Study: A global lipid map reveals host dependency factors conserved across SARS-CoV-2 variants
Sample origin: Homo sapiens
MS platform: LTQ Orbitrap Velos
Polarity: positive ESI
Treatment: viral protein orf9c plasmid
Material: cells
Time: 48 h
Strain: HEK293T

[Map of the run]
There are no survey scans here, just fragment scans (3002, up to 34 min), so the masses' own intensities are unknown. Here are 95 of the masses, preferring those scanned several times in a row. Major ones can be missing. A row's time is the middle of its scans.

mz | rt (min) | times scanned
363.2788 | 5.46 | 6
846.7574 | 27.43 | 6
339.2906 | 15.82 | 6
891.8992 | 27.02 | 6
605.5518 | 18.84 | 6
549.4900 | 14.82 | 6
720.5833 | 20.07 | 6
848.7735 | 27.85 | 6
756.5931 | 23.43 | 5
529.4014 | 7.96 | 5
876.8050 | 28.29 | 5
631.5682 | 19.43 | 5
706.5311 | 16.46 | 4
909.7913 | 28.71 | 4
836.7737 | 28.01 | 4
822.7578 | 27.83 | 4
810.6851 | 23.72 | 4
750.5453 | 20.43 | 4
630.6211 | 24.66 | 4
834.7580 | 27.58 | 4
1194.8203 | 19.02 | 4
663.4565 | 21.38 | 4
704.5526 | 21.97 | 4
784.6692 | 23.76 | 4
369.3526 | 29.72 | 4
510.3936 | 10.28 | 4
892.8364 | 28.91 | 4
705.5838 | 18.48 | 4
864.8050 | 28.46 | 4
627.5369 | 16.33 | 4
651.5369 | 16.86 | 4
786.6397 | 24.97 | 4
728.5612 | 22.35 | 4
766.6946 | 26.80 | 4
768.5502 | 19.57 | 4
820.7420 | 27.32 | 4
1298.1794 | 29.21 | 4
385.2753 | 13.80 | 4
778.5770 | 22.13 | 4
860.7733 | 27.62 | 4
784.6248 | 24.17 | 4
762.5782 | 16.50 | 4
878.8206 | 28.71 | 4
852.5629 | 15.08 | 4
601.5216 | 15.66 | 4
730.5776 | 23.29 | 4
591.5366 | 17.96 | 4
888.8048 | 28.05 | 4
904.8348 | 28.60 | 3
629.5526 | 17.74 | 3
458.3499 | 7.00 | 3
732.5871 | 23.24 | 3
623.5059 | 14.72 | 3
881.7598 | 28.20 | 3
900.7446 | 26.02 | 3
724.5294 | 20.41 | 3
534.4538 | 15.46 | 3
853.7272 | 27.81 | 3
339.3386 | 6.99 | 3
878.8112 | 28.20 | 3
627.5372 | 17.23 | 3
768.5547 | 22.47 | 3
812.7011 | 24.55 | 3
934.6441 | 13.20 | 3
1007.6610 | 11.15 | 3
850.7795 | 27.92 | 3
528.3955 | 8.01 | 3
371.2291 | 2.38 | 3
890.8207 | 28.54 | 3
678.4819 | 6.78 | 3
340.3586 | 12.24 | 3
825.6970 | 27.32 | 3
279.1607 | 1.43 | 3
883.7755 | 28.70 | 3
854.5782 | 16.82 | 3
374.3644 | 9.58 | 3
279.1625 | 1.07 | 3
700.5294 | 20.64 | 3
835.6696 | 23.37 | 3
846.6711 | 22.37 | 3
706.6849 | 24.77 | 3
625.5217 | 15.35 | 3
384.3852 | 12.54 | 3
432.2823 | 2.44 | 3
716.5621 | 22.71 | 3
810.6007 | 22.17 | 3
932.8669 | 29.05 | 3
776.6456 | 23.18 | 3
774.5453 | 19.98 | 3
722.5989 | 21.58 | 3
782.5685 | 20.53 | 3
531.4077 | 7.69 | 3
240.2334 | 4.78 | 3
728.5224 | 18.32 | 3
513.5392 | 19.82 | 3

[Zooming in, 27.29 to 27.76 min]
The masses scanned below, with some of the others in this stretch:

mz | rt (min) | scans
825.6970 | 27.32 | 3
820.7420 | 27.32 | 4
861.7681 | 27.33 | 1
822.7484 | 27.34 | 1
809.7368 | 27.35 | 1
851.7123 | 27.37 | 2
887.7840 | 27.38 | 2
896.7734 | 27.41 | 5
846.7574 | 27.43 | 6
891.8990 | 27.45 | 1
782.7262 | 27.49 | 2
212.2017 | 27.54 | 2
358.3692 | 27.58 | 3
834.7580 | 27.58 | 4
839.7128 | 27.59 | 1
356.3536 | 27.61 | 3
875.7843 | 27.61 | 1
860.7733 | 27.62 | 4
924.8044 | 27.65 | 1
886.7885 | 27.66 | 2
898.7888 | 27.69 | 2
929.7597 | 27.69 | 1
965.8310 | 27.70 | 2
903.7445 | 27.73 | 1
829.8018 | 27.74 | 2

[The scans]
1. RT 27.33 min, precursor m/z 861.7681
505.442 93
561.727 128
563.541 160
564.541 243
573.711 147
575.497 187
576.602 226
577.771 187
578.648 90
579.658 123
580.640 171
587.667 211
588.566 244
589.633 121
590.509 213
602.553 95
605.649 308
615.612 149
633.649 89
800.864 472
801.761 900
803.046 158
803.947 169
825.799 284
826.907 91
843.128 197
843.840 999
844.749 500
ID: Ion formula probably C53H101N2O6+. This ion alone may not settle the call.

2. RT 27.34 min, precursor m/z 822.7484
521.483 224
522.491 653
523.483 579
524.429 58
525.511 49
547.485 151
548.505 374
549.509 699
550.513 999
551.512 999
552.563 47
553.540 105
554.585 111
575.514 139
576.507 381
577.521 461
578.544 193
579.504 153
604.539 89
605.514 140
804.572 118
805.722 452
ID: Ion formula probably C51H98NO6+. The selected precursor is its M+2 isotope peak.

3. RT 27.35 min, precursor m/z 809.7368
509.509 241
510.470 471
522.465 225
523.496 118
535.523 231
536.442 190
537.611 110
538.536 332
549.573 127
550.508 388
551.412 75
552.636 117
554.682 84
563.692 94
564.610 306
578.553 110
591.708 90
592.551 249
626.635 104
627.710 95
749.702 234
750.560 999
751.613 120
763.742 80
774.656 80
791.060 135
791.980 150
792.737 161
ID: Ion formula probably C49H97N2O6+. This ion alone may not settle the call.

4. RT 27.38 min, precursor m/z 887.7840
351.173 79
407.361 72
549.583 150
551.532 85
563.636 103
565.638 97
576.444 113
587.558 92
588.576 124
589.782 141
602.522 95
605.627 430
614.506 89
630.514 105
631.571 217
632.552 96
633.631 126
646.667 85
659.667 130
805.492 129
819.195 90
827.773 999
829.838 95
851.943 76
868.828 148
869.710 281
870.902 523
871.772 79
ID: Ion formula probably C55H103N2O6+. This ion alone may not settle the call.
Assigned peaks: 551.532 C38H67N2+ | 588.576 C39H74NO2+ | 605.627 C41H81O2+ | 630.514 C39H68NO5+ | 631.571 C41H75O4+ | 633.631 C41H81N2O2+ | 827.773 C54H101NO4+•

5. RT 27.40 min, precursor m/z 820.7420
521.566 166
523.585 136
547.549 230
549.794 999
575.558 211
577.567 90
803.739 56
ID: Ion formula probably C51H98NO6+. Much of the strong signal is not assigned to this ion.

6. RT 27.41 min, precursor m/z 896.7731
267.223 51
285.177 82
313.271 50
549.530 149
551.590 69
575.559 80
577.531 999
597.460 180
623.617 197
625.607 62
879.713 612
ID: Ion formula probably C57H102NO6+.

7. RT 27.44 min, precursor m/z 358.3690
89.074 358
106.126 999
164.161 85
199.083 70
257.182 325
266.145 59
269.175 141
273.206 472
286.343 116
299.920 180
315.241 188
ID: Ion formula probably C22H48NO2+.

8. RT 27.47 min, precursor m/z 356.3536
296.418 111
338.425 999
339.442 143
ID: Ion formula C22H46NO2+; adduct and structure open. This scan alone may not settle the call. Much of the strong signal is not assigned to this ion.

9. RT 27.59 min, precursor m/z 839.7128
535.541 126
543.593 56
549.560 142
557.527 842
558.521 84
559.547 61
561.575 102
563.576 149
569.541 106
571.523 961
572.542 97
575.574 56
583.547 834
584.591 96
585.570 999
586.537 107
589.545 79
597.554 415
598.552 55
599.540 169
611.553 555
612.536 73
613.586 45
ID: Ion formula probably C52H96NaO6+. This ion alone may not settle the call.

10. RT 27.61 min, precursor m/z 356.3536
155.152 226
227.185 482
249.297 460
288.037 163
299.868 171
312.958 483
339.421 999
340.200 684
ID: Ion formula C22H46NO2+; adduct and structure open. Much of the strong signal is not assigned to this ion.

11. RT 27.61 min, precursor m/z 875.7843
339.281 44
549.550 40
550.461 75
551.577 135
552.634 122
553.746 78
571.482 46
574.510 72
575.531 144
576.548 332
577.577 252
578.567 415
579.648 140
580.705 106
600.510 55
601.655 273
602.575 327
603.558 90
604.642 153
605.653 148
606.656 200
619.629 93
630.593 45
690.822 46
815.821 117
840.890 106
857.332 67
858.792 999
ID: Ion formula probably C54H103N2O6+. This scan alone may not settle the call.

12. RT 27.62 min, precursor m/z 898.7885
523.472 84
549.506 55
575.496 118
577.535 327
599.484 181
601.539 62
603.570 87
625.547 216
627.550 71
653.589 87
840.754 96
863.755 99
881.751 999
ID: Ion formula C57H104NO6+; adduct and structure open.

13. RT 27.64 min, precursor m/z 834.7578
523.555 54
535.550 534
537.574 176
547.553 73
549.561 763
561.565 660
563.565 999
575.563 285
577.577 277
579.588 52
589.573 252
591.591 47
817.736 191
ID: Ion formula probably C52H100NO6+.

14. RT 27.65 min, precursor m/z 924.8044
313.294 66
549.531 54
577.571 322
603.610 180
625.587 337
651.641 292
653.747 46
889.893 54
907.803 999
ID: Ion formula C59H106NO6+; adduct and structure open. Likely class: Glycerolipids.
Assigned peaks: 577.571 C42H73+ | 603.610 C41H79O2+ | 907.803 C59H105NO5+•

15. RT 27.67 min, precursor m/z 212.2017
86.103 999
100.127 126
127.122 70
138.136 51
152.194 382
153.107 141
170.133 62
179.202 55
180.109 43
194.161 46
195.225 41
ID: Ion formula probably C13H26NO+. Much of the strong signal is not assigned to this ion.

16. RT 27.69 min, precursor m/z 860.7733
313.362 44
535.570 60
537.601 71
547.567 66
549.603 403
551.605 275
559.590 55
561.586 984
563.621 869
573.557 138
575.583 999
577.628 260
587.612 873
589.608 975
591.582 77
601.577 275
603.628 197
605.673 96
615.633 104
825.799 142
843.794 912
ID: Ion formula probably C54H102NO6+.

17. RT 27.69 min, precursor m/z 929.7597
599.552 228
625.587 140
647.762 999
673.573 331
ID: Ion formula C59H102NaO6+; adduct and structure open. This scan alone may not settle the call.

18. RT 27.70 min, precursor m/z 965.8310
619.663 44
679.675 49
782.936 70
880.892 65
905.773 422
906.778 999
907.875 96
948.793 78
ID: Ion formula probably C61H109N2O6+. This ion alone may not settle the call.

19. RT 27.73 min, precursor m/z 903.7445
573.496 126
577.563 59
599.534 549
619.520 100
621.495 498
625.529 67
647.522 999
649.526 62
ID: Ion formula C57H100NaO6+; adduct and structure open. This scan alone may not settle the call.

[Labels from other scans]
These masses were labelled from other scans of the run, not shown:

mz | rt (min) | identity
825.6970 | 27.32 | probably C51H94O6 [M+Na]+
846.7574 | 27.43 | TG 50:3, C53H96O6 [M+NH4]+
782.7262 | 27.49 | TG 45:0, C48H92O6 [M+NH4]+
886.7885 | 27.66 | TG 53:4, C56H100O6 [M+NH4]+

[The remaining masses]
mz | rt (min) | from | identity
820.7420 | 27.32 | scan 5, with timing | probably [M+NH4]+ of the molecule that gives 825.6970 (C51H94O6)
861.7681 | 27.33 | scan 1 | tentatively C53H101N2O6+
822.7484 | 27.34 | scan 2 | perhaps an isotope peak of C51H98NO6+
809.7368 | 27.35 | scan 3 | tentatively C49H97N2O6+
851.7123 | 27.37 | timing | probably [M+Na]+ of the molecule that gives 846.7574 (TG 50:3)
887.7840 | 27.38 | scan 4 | tentatively C55H103N2O6+
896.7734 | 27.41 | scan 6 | tentatively C57H102NO6+
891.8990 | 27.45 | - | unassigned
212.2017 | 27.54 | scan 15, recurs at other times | tentatively C13H26NO+ (the spectrum may be mixed) (perhaps background, or a peak's tail)
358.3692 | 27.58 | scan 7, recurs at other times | tentatively C22H48NO2+ (perhaps background, or a peak's tail)
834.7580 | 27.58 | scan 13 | tentatively C52H100NO6+
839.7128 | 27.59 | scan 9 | tentatively C52H96NaO6+
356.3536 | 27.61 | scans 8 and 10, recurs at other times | probably C22H46NO2+ (the spectrum may be mixed) (perhaps background, or a peak's tail)
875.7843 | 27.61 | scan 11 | tentatively C54H103N2O6+
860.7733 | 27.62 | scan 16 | tentatively C54H102NO6+
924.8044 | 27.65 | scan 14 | C59H106NO6+
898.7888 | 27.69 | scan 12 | probably C57H104NO6+
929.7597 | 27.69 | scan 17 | probably C59H102NaO6+
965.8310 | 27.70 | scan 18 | tentatively C61H109N2O6+
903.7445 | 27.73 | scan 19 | probably C57H100NaO6+
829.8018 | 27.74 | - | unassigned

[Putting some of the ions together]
- At 27.32 min, 2 masses probably come from one molecule, C51H94O6: 825.6970 [M+Na]+ and 820.7420 [M+NH4]+.
- At 27.43 min, 2 masses probably come from one molecule, TG 50:3 (C53H96O6): 846.7574 [M+NH4]+ and 851.7123 [M+Na]+.